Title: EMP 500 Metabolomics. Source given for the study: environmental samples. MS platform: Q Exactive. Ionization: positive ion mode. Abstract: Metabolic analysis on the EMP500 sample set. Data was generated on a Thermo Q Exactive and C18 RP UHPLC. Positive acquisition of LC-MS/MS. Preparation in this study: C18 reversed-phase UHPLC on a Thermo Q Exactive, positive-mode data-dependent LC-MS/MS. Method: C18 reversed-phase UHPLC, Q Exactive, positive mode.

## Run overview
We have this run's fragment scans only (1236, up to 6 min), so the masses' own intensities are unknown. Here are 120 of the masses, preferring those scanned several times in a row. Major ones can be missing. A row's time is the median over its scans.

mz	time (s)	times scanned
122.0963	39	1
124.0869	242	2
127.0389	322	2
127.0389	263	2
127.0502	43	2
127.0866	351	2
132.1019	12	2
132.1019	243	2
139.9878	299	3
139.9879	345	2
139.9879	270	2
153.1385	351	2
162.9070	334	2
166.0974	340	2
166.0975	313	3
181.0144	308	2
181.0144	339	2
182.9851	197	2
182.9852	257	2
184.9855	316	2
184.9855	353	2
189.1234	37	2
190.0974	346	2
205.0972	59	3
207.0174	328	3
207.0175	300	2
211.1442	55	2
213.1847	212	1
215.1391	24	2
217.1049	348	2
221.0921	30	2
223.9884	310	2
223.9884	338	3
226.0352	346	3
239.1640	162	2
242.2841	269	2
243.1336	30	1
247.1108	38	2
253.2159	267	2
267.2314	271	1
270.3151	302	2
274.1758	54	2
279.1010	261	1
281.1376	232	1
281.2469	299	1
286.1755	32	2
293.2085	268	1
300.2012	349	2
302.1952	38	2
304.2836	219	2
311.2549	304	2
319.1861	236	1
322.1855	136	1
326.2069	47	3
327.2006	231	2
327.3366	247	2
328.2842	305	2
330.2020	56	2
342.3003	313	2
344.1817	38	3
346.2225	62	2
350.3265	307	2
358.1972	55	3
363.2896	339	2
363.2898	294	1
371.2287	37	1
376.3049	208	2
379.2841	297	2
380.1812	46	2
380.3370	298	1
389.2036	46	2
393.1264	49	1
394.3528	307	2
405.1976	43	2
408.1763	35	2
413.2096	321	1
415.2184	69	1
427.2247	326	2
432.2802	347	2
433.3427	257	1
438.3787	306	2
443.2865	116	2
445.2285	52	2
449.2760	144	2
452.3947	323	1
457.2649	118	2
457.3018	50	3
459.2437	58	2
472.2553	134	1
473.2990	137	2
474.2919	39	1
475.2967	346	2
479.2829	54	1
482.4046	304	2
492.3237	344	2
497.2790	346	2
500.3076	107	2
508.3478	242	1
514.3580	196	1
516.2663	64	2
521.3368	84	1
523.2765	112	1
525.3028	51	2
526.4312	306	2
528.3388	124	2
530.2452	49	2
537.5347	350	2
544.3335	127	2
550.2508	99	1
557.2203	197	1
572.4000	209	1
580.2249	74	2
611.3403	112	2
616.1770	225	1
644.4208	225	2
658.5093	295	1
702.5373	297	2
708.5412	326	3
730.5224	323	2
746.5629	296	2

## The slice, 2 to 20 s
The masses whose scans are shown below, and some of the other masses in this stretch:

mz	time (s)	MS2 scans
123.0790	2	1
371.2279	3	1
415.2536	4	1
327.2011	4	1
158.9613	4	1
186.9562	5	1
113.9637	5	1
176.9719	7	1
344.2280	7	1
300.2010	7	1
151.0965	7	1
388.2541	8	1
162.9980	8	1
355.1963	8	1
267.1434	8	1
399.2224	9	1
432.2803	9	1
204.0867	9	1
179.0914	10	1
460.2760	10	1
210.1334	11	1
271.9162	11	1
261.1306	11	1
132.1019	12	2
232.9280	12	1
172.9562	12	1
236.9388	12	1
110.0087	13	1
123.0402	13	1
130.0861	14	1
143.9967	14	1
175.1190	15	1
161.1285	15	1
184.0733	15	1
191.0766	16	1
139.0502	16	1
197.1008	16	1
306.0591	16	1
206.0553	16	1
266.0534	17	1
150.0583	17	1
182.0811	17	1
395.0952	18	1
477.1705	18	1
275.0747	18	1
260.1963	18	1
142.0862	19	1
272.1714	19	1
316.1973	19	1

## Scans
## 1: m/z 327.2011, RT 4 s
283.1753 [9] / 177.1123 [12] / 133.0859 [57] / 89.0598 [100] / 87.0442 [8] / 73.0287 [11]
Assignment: Composition C14H31O8+; not identified further. (p = 1.00).
Peak assignments: 283.1753 C12H27O7+ (loss of C2H4O); 177.1123 C8H17O4+; 133.0859 C6H13O3+; 89.0598 C4H9O2+; 87.0442 C4H7O2+; 73.0287 C3H5O2+

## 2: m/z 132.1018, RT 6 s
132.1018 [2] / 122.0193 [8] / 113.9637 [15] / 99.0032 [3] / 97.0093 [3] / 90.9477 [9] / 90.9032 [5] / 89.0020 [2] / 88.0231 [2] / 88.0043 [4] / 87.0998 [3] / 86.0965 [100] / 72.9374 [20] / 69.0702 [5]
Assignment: C6H14NO2+; most likely C6H13NO2 as [M+H]+. No structure assigned. (p = 0.98). Likely class: Carboxylic acids and derivatives.
Structure candidates for C6H13NO2 [M+H]+, most likely first: Leucine, CC(C)CC(N)C(=O)O (29%); Isoleucine, CCC(C)C(N)C(=O)O (12%); Norleucine, CCCCC(N)C(=O)O (5%); other (54%)
Peak assignments: 132.1018 precursor; 86.0965 C5H12N+ (loss of CH2O2); 69.0702 C5H9+ (loss of CH5NO2)

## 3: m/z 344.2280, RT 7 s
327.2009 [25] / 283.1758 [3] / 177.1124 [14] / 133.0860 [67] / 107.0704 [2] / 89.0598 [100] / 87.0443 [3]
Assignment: [M+NH4]+ of C14H30O8: heptaethylene glycol, OCCOCCOCCOCCOCCOCCOCCO. (p = 0.96). Likely class: Organooxygen compounds.
Structure candidates for C14H30O8 [M+NH4]+, most likely first: heptaethylene glycol, OCCOCCOCCOCCOCCOCCOCCO (96%); other (4%)
Peak assignments: 327.2009 C14H31O8+ (loss of NH3); 177.1124 C8H17O4+ (*CCOCCOCCOCCO); 133.0860 C6H13O3+ (*CCOCCOCCO); 89.0598 C4H9O2+ (*CCOCCO)

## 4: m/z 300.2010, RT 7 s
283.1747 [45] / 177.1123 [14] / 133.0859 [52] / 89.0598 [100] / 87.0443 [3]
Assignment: [M+NH4]+ of C12H26O7: Hexaethylene glycol, OCCOCCOCCOCCOCCOCCO. (p = 0.95). Likely class: Organooxygen compounds.
Structure candidates for C12H26O7 [M+NH4]+, most likely first: Hexaethylene glycol, OCCOCCOCCOCCOCCOCCO (95%); other (5%)
Peak assignments: 283.1747 C12H27O7+ (loss of NH3); 133.0859 C6H13O3+ (*CCOCCOCCO); 89.0598 C4H9O2+ (*CCOCCO)

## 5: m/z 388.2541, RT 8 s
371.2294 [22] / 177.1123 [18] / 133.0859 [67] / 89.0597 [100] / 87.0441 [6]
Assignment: [M+NH4]+ of C16H34O9: Octaethylene glycol, OCCOCCOCCOCCOCCOCCOCCOCCO, or an isomer much like it. (p = 0.92).
Structure candidates for C16H34O9 [M+NH4]+, most likely first: Octaethylene glycol, OCCOCCOCCOCCOCCOCCOCCOCCO (45%); other (55%)
Peak assignments: 371.2294 C16H35O9+ (loss of NH3); 177.1123 C8H17O4+; 133.0859 C6H13O3+; 89.0597 C4H9O2+; 87.0441 C4H7O2+

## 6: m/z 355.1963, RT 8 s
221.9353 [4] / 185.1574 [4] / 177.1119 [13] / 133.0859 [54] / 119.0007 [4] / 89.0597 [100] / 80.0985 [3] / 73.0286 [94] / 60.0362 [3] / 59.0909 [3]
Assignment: C15H31O9+; most likely C15H30O9 as [M+H]+. No structure assigned. (p = 0.98).
Structure candidates for C15H30O9 [M+H]+, most likely first: O=COCCOCCOCCOCCOCCOCCOCCO (in silico) (22%); other (78%)
Peak assignments: 177.1119 C8H17O4+; 133.0859 C6H13O3+; 89.0597 C4H9O2+; 73.0286 C3H5O2+

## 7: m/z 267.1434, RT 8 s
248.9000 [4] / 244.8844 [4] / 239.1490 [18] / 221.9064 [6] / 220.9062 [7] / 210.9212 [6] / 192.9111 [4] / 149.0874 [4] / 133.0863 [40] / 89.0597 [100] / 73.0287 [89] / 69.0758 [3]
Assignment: C11H23O7+; most likely C11H22O7 as [M+H]+. No structure assigned. (p = 0.99).
Structure candidates for C11H22O7 [M+H]+, most likely first: O=COCCOCCOCCOCCOCCO (in silico) (22%); other (78%)
Peak assignments: 239.1490 C10H23O6+ (loss of CO); 133.0863 C6H13O3+; 89.0597 C4H9O2+; 73.0287 C3H5O2+

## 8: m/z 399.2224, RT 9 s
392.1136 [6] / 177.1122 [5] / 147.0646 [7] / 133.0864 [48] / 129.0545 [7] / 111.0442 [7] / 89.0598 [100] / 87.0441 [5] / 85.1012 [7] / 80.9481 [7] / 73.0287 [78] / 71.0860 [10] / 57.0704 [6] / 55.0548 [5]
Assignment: C17H35O10+; most likely C17H34O10 as [M+H]+. No structure assigned. (p = 0.92).
Structure candidates for C17H34O10 [M+H]+, most likely first: O=COCCOCCOCCOCCOCCOCCOCCOCCO (in silico) (17%); O=C(O)CCOCCOCCOCCOCCOCCOCCOCCO (15%); other (68%)
Peak assignments: 177.1122 C8H17O4+; 147.0646 C6H11O4+; 133.0864 C6H13O3+; 129.0545 C6H9O3+; 111.0442 C6H7O2+; 89.0598 C4H9O2+; 87.0441 C4H7O2+; 85.1012 C6H13+; 73.0287 C3H5O2+; 71.0860 C5H11+; 57.0704 C4H9+; 55.0548 C4H7+

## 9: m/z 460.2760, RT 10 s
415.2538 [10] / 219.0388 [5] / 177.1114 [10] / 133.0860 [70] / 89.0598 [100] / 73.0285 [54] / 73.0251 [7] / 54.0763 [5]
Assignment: C19H42NO11+; most likely C19H38O11 as [M+NH4]+. No structure assigned. (p = 0.91).
Structure candidates for C19H38O11 [M+NH4]+, most likely first: O=COCCOCCOCCOCCOCCOCCOCCOCCOCCO (in silico) (21%); other (79%)
Peak assignments: 415.2538 C18H39O10+ (loss of CH3NO); 177.1114 C8H17O4+; 133.0860 C6H13O3+; 89.0598 C4H9O2+; 73.0285 C3H5O2+

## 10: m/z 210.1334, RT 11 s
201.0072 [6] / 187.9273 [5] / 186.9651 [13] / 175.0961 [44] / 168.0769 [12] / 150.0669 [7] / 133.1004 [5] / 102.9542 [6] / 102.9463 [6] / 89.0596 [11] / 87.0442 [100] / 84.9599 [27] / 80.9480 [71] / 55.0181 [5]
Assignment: C8H20NO5+; most likely C8H16O5 as [M+NH4]+. No structure assigned. (p = 0.95).
Structure candidates for C8H16O5 [M+NH4]+, most likely first: 2-[2-[2-(2-hydroxyethoxy)ethoxy]ethoxy]acetaldehyde, O=CCOCCOCCOCCO (17%); 2-(2-hydroxyethoxy)ethyl 4-hydroxybutanoate, O=C(CCCO)OCCOCCO (13%); other (70%)
Peak assignments: 175.0961 C8H15O4+ (loss of H2O + NH3); 89.0596 C4H9O2+; 87.0442 C4H7O2+; 55.0181 C3H3O+

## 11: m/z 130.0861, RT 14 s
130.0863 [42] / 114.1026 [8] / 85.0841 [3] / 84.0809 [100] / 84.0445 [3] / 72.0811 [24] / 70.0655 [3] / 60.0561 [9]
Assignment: Composition C6H12NO2+; not identified further. May be an in-source fragment. (p = 1.00).
Peak assignments: 130.0863 precursor; 84.0809 C5H10N+ (loss of CH2O2); 72.0811 C4H10N+ (loss of C2H2O2)

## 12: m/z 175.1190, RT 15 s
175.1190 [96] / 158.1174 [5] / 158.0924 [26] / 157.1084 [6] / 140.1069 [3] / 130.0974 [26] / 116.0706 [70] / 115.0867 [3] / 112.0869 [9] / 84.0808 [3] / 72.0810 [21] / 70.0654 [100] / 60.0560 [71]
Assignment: C6H14N4O2, seen as [M+H]+. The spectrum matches Arginine, N=C(N)NCCCC(N)C(=O)O (MSI level 2).
Peak assignments: 175.1190 precursor; 158.0924 C6H12N3O2+ (loss of NH3); 157.1084 C6H13N4O+ (loss of H2O); 130.0974 C5H12N3O+ (loss of CH3NO); 116.0706 C5H10NO2+ (*CCCC(N)C(=O)O); 115.0867 C5H11N2O+ (loss of CH4N2O); 112.0869 C5H10N3+ (loss of CH5NO2); 72.0810 C4H10N+; 70.0654 C4H8N+

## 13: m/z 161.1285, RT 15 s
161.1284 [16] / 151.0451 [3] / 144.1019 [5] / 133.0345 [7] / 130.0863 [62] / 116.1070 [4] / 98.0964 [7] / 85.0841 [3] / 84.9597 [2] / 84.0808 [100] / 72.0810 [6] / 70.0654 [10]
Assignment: N-Methyllysine, C7H16N2O2, [M+H]+, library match (level 2). SMILES CNCCCCC(N)C(=O)O A positional isomer or stereoisomer could give the same spectrum.
Peak assignments: 161.1284 precursor; 144.1019 C7H14NO2+ (loss of NH3); 130.0863 C6H12NO2+ (loss of CH5N); 116.1070 C6H14NO+ (loss of CH3NO); 98.0964 C6H12N+ (loss of CH5NO2); 84.0808 C5H10N+ (loss of C2H7NO2); 70.0654 C4H8N+ (loss of C3H9NO2)

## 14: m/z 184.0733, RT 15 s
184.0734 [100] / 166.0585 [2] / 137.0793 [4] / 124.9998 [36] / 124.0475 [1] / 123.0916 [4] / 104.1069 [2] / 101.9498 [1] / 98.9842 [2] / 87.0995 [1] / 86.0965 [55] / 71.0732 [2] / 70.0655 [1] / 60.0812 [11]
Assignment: Phosphocholine, C5H15NO4P, [M]+, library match (level 2). SMILES C[N+](C)(C)CCOP(=O)(O)O.
Peak assignments: 184.0734 precursor; 124.9998 C2H6O4P+ (loss of C3H9N); 104.1069 C5H14NO+ choline; 98.9842 H4O4P+ (loss of C5H11N); 86.0965 C5H12N+ (loss of H3PO4); 60.0812 C3H10N+ protonated trimethylamine

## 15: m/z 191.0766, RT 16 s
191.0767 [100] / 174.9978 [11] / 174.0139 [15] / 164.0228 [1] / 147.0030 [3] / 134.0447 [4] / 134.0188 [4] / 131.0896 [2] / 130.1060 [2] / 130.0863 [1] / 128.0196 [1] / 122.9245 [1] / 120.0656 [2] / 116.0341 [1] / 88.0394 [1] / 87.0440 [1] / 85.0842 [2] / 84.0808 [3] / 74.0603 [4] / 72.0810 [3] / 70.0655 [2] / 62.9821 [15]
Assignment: By mass alone: 120.0656 C4H10NO3+, 116.0341 C4H6NO3+, 88.0394 C3H6NO2+. No confident formula. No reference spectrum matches.

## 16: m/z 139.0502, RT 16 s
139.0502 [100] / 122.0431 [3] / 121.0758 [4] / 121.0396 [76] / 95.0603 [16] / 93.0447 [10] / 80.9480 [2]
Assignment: Urocanic acid, C6H6N2O2, [M+H]+, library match (level 2). SMILES O=C(O)C=Cc1cnc[nH]1.
Peak assignments: 139.0502 precursor; 121.0396 C6H5N2O+ (loss of H2O); 95.0603 C5H7N2+ (loss of CO2); 93.0447 C5H5N2+ (loss of CH2O2)

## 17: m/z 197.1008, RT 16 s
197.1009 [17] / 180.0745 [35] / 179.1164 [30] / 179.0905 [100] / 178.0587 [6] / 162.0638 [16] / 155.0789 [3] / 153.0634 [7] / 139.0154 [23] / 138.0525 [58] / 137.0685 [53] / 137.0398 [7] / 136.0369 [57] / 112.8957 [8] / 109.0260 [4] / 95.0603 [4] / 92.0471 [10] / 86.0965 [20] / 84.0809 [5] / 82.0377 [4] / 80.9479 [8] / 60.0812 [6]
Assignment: Elutes with scan 12, and the two masses fit one molecule, C6H14N4O2, as [M+H]+ there and [M+Na]+ here. Tentative: Arginine (C6H14N4O2, [M+Na]+), C(CCNC(=N)N)C(N)C(=O)O, or a close isomer.
Peak assignments: 197.1009 precursor; 180.0745 C6H11N3NaO2+ (loss of NH3); 179.0905 C6H12N4NaO+ (loss of H2O); 155.0789 C5H12N2NaO2+ (loss of CH2N2); 138.0525 C5H9NNaO2+ (loss of CH5N3); 137.0685 C5H10N2NaO+ (loss of CH4N2O)

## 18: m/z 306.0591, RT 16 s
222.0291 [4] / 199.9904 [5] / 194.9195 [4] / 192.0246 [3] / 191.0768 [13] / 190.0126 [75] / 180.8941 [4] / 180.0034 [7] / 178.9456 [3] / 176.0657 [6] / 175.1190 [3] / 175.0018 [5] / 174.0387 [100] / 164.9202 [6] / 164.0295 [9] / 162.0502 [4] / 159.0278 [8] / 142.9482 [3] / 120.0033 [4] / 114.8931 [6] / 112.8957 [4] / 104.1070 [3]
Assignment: Tentative formulas, best first: C15H13FNO3S+, score 0.08. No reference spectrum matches.

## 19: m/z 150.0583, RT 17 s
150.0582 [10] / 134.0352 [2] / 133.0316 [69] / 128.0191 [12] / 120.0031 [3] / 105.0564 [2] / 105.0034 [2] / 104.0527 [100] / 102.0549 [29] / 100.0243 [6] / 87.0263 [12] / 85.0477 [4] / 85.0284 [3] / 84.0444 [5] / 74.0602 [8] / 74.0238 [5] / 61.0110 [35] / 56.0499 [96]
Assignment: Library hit: Methionine; C5H11NO2S; [M+H]+; CSCCC(N)C(=O)O.
Peak assignments: 150.0582 precursor; 133.0316 C5H9O2S+ (loss of NH3); 104.0527 C4H10NS+ (loss of CH2O2); 102.0549 C4H8NO2+ (loss of CH4S); 87.0263 C4H7S+ (loss of CH5NO2); 85.0284 C4H5O2+; 84.0444 C4H6NO+; 74.0602 C3H8NO+ (loss of C2H4OS); 74.0238 C2H4NO2+ (loss of C3H8S); 61.0110 C2H5S+ (loss of C3H7NO2); 56.0499 C3H6N+ (loss of C2H6O2S)

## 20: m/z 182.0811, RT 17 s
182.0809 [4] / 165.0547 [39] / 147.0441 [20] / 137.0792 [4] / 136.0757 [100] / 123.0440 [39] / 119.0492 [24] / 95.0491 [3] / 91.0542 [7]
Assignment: [M+H]+, C9H11NO3, NC(Cc1ccc(O)cc1)C(=O)O, Tyrosine [level 2].
Peak assignments: 182.0809 precursor; 165.0547 C9H9O3+ (loss of NH3); 147.0441 C9H7O2+ (loss of H2O + NH3); 136.0757 C8H10NO+ (loss of CH2O2); 123.0440 C7H7O2+ (loss of C2H5NO); 119.0492 C8H7O+ (loss of CH5NO2); 95.0491 C6H7O+ (loss of C3H5NO2); 91.0542 C7H7+ (loss of C2H5NO3)

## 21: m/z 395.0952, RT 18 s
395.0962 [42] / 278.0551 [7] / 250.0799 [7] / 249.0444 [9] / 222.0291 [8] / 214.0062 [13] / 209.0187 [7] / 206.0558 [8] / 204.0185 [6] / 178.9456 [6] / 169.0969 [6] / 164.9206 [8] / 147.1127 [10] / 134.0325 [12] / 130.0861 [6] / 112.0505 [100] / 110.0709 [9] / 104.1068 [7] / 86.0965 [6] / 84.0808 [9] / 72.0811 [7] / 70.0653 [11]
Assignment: By mass alone: 147.1127 C6H15N2O2+, 112.0505 C4H6N3O+, 110.0709 C5H8N3+, 104.1068 C5H14NO+, 86.0965 C5H12N+, 84.0808 C5H10N+, 72.0811 C4H10N+, 70.0653 C4H8N+. No confident formula. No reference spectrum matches.

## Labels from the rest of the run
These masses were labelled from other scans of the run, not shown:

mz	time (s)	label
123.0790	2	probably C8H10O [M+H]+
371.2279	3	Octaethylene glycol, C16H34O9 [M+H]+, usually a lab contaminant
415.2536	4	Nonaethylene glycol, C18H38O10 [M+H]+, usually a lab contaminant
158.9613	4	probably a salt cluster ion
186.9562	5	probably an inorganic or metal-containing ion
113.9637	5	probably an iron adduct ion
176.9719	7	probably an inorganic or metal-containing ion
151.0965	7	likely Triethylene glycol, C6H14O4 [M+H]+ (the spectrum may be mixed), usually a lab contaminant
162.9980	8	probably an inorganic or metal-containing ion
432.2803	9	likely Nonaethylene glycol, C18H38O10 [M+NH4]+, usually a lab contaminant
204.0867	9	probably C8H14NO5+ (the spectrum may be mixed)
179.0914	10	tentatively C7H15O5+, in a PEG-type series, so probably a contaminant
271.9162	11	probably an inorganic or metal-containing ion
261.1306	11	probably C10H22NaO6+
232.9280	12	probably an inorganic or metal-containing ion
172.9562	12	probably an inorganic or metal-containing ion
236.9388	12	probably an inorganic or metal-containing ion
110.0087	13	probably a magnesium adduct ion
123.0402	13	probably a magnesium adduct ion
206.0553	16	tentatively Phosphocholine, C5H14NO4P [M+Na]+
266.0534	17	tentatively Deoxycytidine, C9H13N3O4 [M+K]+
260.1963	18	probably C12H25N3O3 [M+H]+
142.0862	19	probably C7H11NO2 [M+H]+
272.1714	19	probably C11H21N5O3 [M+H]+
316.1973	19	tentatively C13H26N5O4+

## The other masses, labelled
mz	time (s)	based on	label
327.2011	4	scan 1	C14H31O8+
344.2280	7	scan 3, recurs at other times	heptaethylene glycol, C14H30O8 [M+NH4]+, usually a lab contaminant (perhaps background, or a peak's tail)
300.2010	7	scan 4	Hexaethylene glycol, C12H26O7 [M+NH4]+, usually a lab contaminant
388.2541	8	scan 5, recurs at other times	Octaethylene glycol or an isomer, C16H34O9 [M+NH4]+, usually a lab contaminant (perhaps background, or a peak's tail)
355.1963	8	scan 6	probably C15H30O9 [M+H]+, in a PEG-type series, so probably a contaminant
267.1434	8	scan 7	probably C11H22O7 [M+H]+, in a PEG-type series, so probably a contaminant
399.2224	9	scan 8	probably C17H34O10 [M+H]+, in a PEG-type series, so probably a contaminant
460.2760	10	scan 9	probably C19H38O11 [M+NH4]+
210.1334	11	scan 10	probably C8H16O5 [M+NH4]+
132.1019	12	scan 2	probably C6H13NO2 [M+H]+
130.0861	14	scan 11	C6H12NO2+
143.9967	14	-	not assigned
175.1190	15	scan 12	putatively Arginine, C6H14N4O2 [M+H]+
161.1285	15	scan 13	putatively N-Methyllysine, C7H16N2O2 [M+H]+
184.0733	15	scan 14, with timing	putatively Phosphocholine, C5H15NO4P [M]+, though it may just be [M+H]+ of the molecule that gives 206.0553 (tentatively Phosphocholine)
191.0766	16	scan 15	not assigned
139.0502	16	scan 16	putatively Urocanic acid, C6H6N2O2 [M+H]+
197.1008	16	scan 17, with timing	probably [M+Na]+ of the molecule that gives 175.1190 (putatively Arginine)
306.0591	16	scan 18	not assigned
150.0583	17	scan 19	putatively Methionine, C5H11NO2S [M+H]+
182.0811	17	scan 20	putatively Tyrosine, C9H11NO3 [M+H]+
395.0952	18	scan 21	not assigned
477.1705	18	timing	probably [2M+Na]+ of the molecule that gives 266.0534 (tentatively Deoxycytidine)
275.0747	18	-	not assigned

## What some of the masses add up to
- At 15 s, 2 masses probably come from one molecule, putatively Arginine (C6H14N4O2): 175.1190 [M+H]+ and 197.1008 [M+Na]+.
- At 17 s, 2 masses probably come from one molecule, tentatively Deoxycytidine (C9H13N3O4): 266.0534 [M+K]+ and 477.1705 [2M+Na]+.